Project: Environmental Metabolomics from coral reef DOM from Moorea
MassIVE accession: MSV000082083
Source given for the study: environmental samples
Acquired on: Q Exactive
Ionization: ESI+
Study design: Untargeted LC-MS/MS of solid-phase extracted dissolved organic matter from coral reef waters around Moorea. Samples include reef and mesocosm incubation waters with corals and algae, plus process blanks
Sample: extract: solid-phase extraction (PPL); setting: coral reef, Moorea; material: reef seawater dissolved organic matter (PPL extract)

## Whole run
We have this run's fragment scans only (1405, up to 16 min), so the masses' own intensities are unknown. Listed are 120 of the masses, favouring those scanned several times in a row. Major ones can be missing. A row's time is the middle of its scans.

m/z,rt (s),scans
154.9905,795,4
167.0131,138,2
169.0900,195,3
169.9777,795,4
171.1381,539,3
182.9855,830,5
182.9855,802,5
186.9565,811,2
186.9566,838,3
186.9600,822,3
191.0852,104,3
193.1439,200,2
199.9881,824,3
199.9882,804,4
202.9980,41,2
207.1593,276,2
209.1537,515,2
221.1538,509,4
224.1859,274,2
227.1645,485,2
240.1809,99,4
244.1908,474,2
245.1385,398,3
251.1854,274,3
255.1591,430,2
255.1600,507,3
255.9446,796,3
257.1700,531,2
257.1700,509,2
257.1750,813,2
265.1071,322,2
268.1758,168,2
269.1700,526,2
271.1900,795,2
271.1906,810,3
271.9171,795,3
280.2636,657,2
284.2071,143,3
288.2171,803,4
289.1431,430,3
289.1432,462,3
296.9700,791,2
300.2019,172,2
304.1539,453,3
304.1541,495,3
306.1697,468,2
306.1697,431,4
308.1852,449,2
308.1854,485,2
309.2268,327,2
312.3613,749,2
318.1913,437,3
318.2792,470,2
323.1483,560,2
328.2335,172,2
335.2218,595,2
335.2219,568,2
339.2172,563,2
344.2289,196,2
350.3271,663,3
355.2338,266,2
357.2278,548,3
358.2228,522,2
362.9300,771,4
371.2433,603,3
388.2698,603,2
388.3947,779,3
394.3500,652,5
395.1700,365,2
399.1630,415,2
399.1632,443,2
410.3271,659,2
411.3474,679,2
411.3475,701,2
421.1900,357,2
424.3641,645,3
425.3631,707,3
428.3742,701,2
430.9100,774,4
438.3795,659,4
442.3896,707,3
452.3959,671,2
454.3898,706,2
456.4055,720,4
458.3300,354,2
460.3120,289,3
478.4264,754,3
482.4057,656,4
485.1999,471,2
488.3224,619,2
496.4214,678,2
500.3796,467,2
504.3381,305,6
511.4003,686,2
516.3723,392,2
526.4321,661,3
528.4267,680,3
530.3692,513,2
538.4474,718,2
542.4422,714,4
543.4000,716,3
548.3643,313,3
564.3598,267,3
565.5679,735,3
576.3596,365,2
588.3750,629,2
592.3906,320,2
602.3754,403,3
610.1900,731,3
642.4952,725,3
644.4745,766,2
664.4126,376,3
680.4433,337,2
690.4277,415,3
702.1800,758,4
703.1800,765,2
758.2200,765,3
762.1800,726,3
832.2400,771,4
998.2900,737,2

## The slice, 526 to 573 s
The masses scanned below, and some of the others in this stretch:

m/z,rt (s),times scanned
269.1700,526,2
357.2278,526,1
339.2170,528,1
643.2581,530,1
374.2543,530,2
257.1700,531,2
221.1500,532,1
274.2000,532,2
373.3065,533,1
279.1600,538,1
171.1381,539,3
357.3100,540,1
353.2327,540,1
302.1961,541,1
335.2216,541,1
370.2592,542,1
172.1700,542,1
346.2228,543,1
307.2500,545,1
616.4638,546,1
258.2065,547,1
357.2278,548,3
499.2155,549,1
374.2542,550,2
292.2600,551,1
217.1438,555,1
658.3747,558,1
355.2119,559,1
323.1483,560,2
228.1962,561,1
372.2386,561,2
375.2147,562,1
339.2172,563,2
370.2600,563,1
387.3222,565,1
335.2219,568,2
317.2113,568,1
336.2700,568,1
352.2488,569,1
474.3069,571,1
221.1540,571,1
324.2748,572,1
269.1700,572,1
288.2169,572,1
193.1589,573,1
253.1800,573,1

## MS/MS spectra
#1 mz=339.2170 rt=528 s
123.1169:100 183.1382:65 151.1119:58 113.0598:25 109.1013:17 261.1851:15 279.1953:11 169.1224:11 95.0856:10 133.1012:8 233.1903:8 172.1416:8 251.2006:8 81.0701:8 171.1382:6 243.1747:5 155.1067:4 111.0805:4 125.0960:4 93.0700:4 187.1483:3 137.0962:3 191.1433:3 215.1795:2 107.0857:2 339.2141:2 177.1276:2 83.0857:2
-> The ion is C19H31O5+. Confidence 0.99.
Peak assignments: 339.2141: C19H31O5+ precursor; 279.1953: C17H27O3+; 261.1851: C17H25O2+; 251.2006: C16H27O2+; 243.1747: C17H23O+; 233.1903: C16H25O+; 183.1382: C11H19O2+; 171.1382: C10H19O2+; 169.1224: C10H17O2+; 155.1067: C9H15O2+; 151.1119: C10H15O+; 133.1012: C10H13+; 123.1169: C9H15+; 113.0598: C6H9O2+; 109.1013: C8H13+; 95.0856: C7H11+; 81.0701: C6H9+

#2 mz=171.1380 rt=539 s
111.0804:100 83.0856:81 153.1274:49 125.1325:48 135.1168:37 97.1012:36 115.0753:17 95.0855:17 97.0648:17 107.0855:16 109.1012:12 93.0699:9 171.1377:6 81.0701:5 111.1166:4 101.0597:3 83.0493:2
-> Likely formula C10H18O2 ([M+H]+, ion C10H19O2+). Confidence 0.99.
Peak assignments: 171.1377: C10H19O2+ precursor; 153.1274: C10H17O+; 135.1168: C10H15+; 125.1325: C9H17+; 115.0753: C6H11O2+; 111.0804: C7H11O+; 109.1012: C8H13+; 107.0855: C8H11+; 97.1012: C7H13+; 97.0648: C6H9O+; 95.0855: C7H11+; 93.0699: C7H9+; 83.0856: C6H11+; 81.0701: C6H9+

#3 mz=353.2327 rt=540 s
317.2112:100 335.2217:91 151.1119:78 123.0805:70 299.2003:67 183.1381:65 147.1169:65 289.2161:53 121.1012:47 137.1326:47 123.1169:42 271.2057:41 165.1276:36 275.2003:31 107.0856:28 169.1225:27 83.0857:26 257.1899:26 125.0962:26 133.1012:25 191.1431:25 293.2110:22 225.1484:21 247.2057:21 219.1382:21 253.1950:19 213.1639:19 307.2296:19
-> The ion is C20H33O5+. Confidence 1.00.
Peak assignments: 335.2217: C20H31O4+; 317.2112: C20H29O3+; 299.2003: C20H27O2+; 293.2110: C18H29O3+; 289.2161: C19H29O2+; 275.2003: C18H27O2+; 271.2057: C19H27O+; 257.1899: C18H25O+; 253.1950: C19H25+; 247.2057: C17H27O+; 225.1484: C13H21O3+; 219.1382: C14H19O2+; 191.1431: C13H19O+; 183.1381: C11H19O2+; 169.1225: C10H17O2+; 165.1276: C11H17O+; 151.1119: C10H15O+; 147.1169: C11H15+; 137.1326: C10H17+; 133.1012: C10H13+; 125.0962: C8H13O+; 123.1169: C9H15+; 123.0805: C8H11O+; 121.1012: C9H13+; 107.0856: C8H11+; 83.0857: C6H11+

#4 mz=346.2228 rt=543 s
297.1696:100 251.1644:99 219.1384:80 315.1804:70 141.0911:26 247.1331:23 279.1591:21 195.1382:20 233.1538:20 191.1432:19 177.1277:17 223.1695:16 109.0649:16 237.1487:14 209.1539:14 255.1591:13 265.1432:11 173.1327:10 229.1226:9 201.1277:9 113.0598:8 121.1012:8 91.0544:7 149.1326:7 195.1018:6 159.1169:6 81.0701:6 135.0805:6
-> The ion is C17H32NO6+. Confidence 1.00.
Peak assignments: 315.1804: C16H27O6+; 297.1696: C16H25O5+; 279.1591: C16H23O4+; 265.1432: C15H21O4+; 255.1591: C14H23O4+; 251.1644: C15H23O3+; 247.1331: C15H19O3+; 237.1487: C14H21O3+; 233.1538: C15H21O2+; 229.1226: C15H17O2+; 223.1695: C14H23O2+; 219.1384: C14H19O2+; 209.1539: C13H21O2+; 201.1277: C14H17O+; 195.1382: C12H19O2+; 177.1277: C12H17O+; 173.1327: C13H17+; 159.1169: C12H15+; 149.1326: C11H17+; 141.0911: C8H13O2+; 135.0805: C9H11O+; 121.1012: C9H13+; 113.0598: C6H9O2+; 109.0649: C7H9O+; 91.0544: C7H7+; 81.0701: C6H9+

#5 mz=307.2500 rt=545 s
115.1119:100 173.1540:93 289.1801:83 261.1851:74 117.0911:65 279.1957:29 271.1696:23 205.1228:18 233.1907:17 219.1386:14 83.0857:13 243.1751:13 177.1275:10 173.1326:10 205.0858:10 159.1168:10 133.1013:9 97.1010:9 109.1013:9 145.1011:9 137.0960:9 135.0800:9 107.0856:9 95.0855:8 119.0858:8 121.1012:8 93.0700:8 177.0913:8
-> Likely formula C16H34O5 ([M+H]+, ion C16H35O5+).

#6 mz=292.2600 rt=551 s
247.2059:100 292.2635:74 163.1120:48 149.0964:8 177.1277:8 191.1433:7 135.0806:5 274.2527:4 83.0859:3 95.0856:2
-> Unknown.

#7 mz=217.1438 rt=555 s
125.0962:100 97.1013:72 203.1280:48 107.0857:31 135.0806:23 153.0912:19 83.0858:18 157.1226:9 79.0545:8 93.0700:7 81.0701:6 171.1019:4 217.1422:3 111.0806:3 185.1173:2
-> [M+H]+ of C11H20O4, probably Dimethyl azelate, COC(=O)CCCCCCCC(=O)OC. Confidence 0.71.
Structure candidates for C11H20O4 [M+H]+, most likely first: 0.71 Dimethyl azelate, COC(=O)CCCCCCCC(=O)OC; 0.04 10-Methoxy-10-oxodecanoic acid, COC(=O)CCCCCCCCC(=O)O; 0.25 other
Peak assignments: 217.1422: C11H21O4+ precursor; 203.1280: C10H19O4+; 171.1019: C9H15O3+; 157.1226: C9H17O2+ (*CCCCCCCC(=O)OC); 153.0912: C9H13O2+; 135.0806: C9H11O+; 125.0962: C8H13O+; 107.0857: C8H11+; 97.1013: C7H13+; 93.0700: C7H9+; 83.0858: C6H11+; 81.0701: C6H9+; 79.0545: C6H7+

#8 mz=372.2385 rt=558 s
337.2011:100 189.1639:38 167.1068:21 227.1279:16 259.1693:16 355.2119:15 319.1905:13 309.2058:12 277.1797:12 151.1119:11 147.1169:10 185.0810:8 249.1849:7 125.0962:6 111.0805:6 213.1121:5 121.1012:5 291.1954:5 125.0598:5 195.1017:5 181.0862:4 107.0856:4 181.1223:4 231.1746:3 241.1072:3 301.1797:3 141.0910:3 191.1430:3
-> Likely formula C19H30O6 ([M+NH4]+, ion C19H34NO6+). Confidence 0.99.
Peak assignments: 355.2119: C19H31O6+; 337.2011: C19H29O5+; 319.1905: C19H27O4+; 309.2058: C18H29O4+; 291.1954: C18H27O3+; 277.1797: C17H25O3+; 259.1693: C17H23O2+; 249.1849: C16H25O2+; 227.1279: C12H19O4+; 213.1121: C11H17O4+; 195.1017: C11H15O3+; 189.1639: C14H21+; 185.0810: C9H13O4+; 181.1223: C11H17O2+; 181.0862: C10H13O3+; 167.1068: C10H15O2+; 151.1119: C10H15O+; 147.1169: C11H15+; 125.0962: C8H13O+; 125.0598: C7H9O2+; 121.1012: C9H13+; 111.0805: C7H11O+; 107.0856: C8H11+

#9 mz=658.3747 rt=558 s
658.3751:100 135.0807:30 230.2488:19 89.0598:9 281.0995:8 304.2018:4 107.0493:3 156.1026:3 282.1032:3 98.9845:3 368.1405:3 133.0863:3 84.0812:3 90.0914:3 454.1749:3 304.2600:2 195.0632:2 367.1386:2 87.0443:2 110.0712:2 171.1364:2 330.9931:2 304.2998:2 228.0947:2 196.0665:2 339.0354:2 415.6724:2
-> By mass alone: 156.1026 C8H14NO2+, 135.0807 C9H11O+, 133.0863 C6H13O3+, 110.0712 C5H8N3+, 107.0493 C7H7O+, 90.0914 C4H12NO+, 89.0598 C4H9O2+, 87.0443 C4H7O2+, 84.0812 C5H10N+.

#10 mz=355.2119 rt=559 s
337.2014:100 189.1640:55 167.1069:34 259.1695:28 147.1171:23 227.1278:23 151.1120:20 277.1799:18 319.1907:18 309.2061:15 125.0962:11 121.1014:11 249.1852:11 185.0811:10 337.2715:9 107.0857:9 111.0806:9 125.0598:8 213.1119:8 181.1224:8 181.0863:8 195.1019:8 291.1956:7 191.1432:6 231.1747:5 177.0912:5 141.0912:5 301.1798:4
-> Comes out with scan 8, and together they fit one molecule, C19H30O6, as [M+NH4]+ there and [M+H]+ here. The ion is then C19H31O6+.
Peak assignments: 337.2014: C19H29O5+; 319.1907: C19H27O4+; 309.2061: C18H29O4+; 301.1798: C19H25O3+; 291.1956: C18H27O3+; 277.1799: C17H25O3+; 259.1695: C17H23O2+; 249.1852: C16H25O2+; 231.1747: C16H23O+; 227.1278: C12H19O4+; 213.1119: C11H17O4+; 195.1019: C11H15O3+; 191.1432: C13H19O+; 189.1640: C14H21+; 185.0811: C9H13O4+; 181.1224: C11H17O2+; 181.0863: C10H13O3+; 177.0912: C11H13O2+; 167.1069: C10H15O2+; 151.1120: C10H15O+; 147.1171: C11H15+; 141.0912: C8H13O2+; 125.0962: C8H13O+; 125.0598: C7H9O2+; 121.1014: C9H13+; 111.0806: C7H11O+; 107.0857: C8H11+

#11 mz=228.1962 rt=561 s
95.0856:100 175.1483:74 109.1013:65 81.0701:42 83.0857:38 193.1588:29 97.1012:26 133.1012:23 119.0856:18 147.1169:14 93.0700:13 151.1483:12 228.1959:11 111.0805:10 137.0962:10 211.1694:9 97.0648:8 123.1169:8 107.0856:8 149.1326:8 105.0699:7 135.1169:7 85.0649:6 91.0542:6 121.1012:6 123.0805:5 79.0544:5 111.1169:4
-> The ion is C13H26NO2+. Confidence 1.00. Class: Fatty Acyls.
Peak assignments: 228.1959: C13H26NO2+ precursor; 211.1694: C13H23O2+; 193.1588: C13H21O+; 175.1483: C13H19+; 151.1483: C11H19+; 149.1326: C11H17+; 147.1169: C11H15+; 135.1169: C10H15+; 133.1012: C10H13+; 123.1169: C9H15+; 123.0805: C8H11O+; 121.1012: C9H13+; 119.0856: C9H11+; 111.1169: C8H15+; 111.0805: C7H11O+; 109.1013: C8H13+; 107.0856: C8H11+; 105.0699: C8H9+; 97.1012: C7H13+; 97.0648: C6H9O+; 95.0856: C7H11+; 93.0700: C7H9+; 91.0542: C7H7+; 85.0649: C5H9O+; 83.0857: C6H11+; 81.0701: C6H9+; 79.0544: C6H7+

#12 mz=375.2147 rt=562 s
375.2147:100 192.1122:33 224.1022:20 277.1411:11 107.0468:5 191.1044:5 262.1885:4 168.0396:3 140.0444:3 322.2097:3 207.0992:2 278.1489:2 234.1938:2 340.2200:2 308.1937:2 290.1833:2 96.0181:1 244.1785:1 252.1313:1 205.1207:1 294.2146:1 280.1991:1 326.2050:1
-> Likely formula C20H32O5 ([M+Na]+, ion C20H32NaO5+). Confidence 0.80.
Peak assignments: 375.2147: C20H32NaO5+ precursor; 277.1411: C14H22NaO4+; 207.0992: C10H16NaO3+; 191.1044: C10H16NaO2+; 107.0468: C5H8NaO+

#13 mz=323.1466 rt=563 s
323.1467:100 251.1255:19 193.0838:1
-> Tentative composition C15H24NaO6+. Confidence 0.69.
Peak assignments: 323.1467: C15H24NaO6+ precursor; 251.1255: C12H20NaO4+

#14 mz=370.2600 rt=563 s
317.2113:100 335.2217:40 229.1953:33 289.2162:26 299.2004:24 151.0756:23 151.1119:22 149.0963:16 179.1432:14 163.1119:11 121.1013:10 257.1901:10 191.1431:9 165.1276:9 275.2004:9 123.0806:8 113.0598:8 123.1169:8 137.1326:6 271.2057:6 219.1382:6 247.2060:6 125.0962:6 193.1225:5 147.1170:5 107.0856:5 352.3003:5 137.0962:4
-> Elutes with scan 12, and the two masses fit one molecule, C20H32O5, as [M+Na]+ there and [M+NH4]+ here. The ion is then C20H36NO5+.
Peak assignments: 335.2217: C20H31O4+; 317.2113: C20H29O3+; 299.2004: C20H27O2+; 289.2162: C19H29O2+; 275.2004: C18H27O2+; 271.2057: C19H27O+; 257.1901: C18H25O+; 247.2060: C17H27O+; 229.1953: C17H25+; 193.1225: C12H17O2+; 191.1431: C13H19O+; 179.1432: C12H19O+; 165.1276: C11H17O+; 163.1119: C11H15O+; 151.1119: C10H15O+; 151.0756: C9H11O2+; 149.0963: C10H13O+; 147.1170: C11H15+; 137.1326: C10H17+; 137.0962: C9H13O+; 125.0962: C8H13O+; 123.1169: C9H15+; 123.0806: C8H11O+; 121.1013: C9H13+; 113.0598: C6H9O2+; 107.0856: C8H11+

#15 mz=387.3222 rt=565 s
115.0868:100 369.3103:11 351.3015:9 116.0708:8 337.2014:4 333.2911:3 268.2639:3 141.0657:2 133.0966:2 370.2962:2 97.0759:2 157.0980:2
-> [M+H]+ of C21H42N2O4; a weak lead is 3-hydroxyhexadecanoyl ornithine, CCCCCCCCCCCCCC(O)CC(=O)NC(CCCN)C(=O)O or something close to it. Confidence 0.62.
Peak assignments: 369.3103: C21H41N2O3+; 351.3015: C21H39N2O2+; 116.0708: C5H10NO2+; 115.0868: C5H11N2O+

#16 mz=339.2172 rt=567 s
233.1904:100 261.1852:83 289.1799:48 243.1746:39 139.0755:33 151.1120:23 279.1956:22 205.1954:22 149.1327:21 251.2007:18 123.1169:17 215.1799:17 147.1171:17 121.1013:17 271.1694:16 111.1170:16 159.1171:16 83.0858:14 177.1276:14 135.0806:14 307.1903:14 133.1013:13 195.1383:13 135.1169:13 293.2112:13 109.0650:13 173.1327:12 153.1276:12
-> The ion is C19H31O5+. Confidence 1.00.
Peak assignments: 307.1903: C18H27O4+; 293.2112: C18H29O3+; 289.1799: C18H25O3+; 279.1956: C17H27O3+; 271.1694: C18H23O2+; 261.1852: C17H25O2+; 251.2007: C16H27O2+; 243.1746: C17H23O+; 233.1904: C16H25O+; 215.1799: C16H23+; 205.1954: C15H25+; 195.1383: C12H19O2+; 177.1276: C12H17O+; 173.1327: C13H17+; 159.1171: C12H15+; 153.1276: C10H17O+; 151.1120: C10H15O+; 149.1327: C11H17+; 147.1171: C11H15+; 139.0755: C8H11O2+; 135.1169: C10H15+; 135.0806: C9H11O+; 133.1013: C10H13+; 123.1169: C9H15+; 121.1013: C9H13+; 111.1170: C8H15+; 109.0650: C7H9O+; 83.0858: C6H11+

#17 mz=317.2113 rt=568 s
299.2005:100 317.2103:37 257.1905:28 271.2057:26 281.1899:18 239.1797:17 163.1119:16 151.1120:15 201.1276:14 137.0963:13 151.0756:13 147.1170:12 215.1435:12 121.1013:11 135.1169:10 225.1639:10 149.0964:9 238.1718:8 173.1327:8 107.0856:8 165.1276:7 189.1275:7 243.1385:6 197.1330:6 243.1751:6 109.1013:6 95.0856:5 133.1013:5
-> The ion is C20H29O3+. Confidence 1.00.
Peak assignments: 317.2103: C20H29O3+ precursor; 299.2005: C20H27O2+; 281.1899: C20H25O+; 271.2057: C19H27O+; 257.1905: C18H25O+; 243.1751: C17H23O+; 243.1385: C16H19O2+; 239.1797: C18H23+; 225.1639: C17H21+; 215.1435: C15H19O+; 201.1276: C14H17O+; 197.1330: C15H17+; 189.1275: C13H17O+; 173.1327: C13H17+; 165.1276: C11H17O+; 163.1119: C11H15O+; 151.1120: C10H15O+; 151.0756: C9H11O2+; 149.0964: C10H13O+; 147.1170: C11H15+; 137.0963: C9H13O+; 135.1169: C10H15+; 133.1013: C10H13+; 121.1013: C9H13+; 109.1013: C8H13+; 107.0856: C8H11+; 95.0856: C7H11+

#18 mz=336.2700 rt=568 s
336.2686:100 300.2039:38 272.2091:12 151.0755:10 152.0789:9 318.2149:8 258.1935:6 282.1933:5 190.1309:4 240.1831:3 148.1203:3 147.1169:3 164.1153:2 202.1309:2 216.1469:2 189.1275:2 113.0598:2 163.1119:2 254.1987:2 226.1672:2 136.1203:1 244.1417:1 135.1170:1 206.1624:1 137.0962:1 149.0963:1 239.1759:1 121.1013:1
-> By mass alone: 147.1169 C11H15+, 113.0598 C6H9O2+.

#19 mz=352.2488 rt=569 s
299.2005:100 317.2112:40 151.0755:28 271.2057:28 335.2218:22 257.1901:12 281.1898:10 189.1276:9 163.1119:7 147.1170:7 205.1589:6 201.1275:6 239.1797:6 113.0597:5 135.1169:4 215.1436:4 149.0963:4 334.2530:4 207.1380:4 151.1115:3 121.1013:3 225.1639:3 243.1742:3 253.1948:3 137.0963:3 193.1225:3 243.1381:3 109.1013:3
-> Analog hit: Isolactarorufin | CC1(C)CC2C(C1)C(C)(O)C13CC1(COC3=O)C2O | [M+NH4]+ | delta +68.0626 | +C5H8. Likely C20H30O4, observed as [M+NH4]+. The formula is firmer than the structure.
Peak assignments: 335.2218: C20H31O4+; 317.2112: C20H29O3+; 299.2005: C20H27O2+; 281.1898: C20H25O+; 271.2057: C19H27O+; 257.1901: C18H25O+; 253.1948: C19H25+; 243.1742: C17H23O+; 239.1797: C18H23+; 225.1639: C17H21+; 189.1276: C13H17O+; 163.1119: C11H15O+; 147.1170: C11H15+; 135.1169: C10H15+; 121.1013: C9H13+

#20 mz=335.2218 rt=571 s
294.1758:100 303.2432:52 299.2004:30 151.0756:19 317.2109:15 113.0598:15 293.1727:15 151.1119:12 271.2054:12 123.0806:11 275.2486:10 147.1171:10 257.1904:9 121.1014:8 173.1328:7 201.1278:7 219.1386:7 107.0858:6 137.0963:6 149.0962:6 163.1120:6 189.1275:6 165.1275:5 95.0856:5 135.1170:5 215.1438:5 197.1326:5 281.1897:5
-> Comes out with scan 19, and together they fit one molecule, C20H30O4, as [M+NH4]+ there and [M+H]+ here. That would make the ion C20H31O4+.

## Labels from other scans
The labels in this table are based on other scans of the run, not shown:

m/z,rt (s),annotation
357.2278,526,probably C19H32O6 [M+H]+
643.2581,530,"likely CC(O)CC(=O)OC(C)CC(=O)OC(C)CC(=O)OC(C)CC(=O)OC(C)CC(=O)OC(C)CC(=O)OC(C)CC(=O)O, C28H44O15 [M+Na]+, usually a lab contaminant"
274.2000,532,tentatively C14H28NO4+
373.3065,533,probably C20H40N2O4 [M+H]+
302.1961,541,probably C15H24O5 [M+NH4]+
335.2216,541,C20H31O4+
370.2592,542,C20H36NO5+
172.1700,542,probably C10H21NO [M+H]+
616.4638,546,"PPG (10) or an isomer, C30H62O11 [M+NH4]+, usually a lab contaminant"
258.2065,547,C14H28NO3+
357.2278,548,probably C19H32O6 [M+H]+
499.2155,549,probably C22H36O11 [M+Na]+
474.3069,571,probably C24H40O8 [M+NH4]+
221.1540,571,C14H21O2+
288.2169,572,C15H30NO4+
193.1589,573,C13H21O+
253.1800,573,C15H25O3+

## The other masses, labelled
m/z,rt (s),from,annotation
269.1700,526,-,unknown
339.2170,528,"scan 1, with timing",probably [M+H-H2O]+ of the molecule that gives 357.2278 (C19H32O6)
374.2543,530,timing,probably [M+NH4]+ of the molecule that gives 357.2278 (C19H32O6)
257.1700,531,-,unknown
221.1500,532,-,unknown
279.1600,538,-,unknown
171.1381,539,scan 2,probably C10H18O2 [M+H]+
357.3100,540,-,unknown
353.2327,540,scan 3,C20H33O5+
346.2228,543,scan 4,C17H32NO6+
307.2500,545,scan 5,probably C16H34O5 [M+H]+
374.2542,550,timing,probably [M+NH4]+ of the molecule that gives 357.2278 (C19H32O6)
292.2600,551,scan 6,unknown
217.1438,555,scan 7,"likely Dimethyl azelate, C11H20O4 [M+H]+"
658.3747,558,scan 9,unknown
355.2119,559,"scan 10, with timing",probably [M+H]+ of the molecule that gives 372.2386 (C19H30O6)
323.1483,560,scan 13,tentatively C15H24NaO6+
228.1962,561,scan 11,C13H26NO2+
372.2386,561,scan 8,probably C19H30O6 [M+NH4]+
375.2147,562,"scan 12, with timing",probably [M+Na]+ of the molecule that gives 370.2600 (C20H32O5)
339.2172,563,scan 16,C19H31O5+
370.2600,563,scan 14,probably C20H32O5 [M+NH4]+
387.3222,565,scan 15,"tentatively 3-hydroxyhexadecanoyl ornithine or an isomer, C21H42N2O4 [M+H]+"
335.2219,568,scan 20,probably C20H30O4 [M+H]+
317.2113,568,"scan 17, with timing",probably [M+H-H2O]+ of the molecule that gives 335.2219 (C20H30O4)
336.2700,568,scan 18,unknown
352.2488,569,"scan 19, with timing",probably [M+NH4]+ of the molecule that gives 335.2219 (C20H30O4)
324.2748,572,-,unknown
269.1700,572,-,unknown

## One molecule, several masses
- At 526 s, 3 masses probably come from one molecule, C19H32O6: 357.2278 [M+H]+, 374.2543 [M+NH4]+ and 339.2170 [M+H-H2O]+.
- At 548 s, 2 masses probably come from one molecule, C19H32O6: 357.2278 [M+H]+ and 374.2542 [M+NH4]+.
- At 561 s, 2 masses probably come from one molecule, C19H30O6: 372.2386 [M+NH4]+ and 355.2119 [M+H]+.
- At 563 s, 2 masses probably come from one molecule, C20H32O5: 370.2600 [M+NH4]+ and 375.2147 [M+Na]+.
- At 568 s, 3 masses probably come from one molecule, C20H30O4: 335.2219 [M+H]+, 352.2488 [M+NH4]+ and 317.2113 [M+H-H2O]+.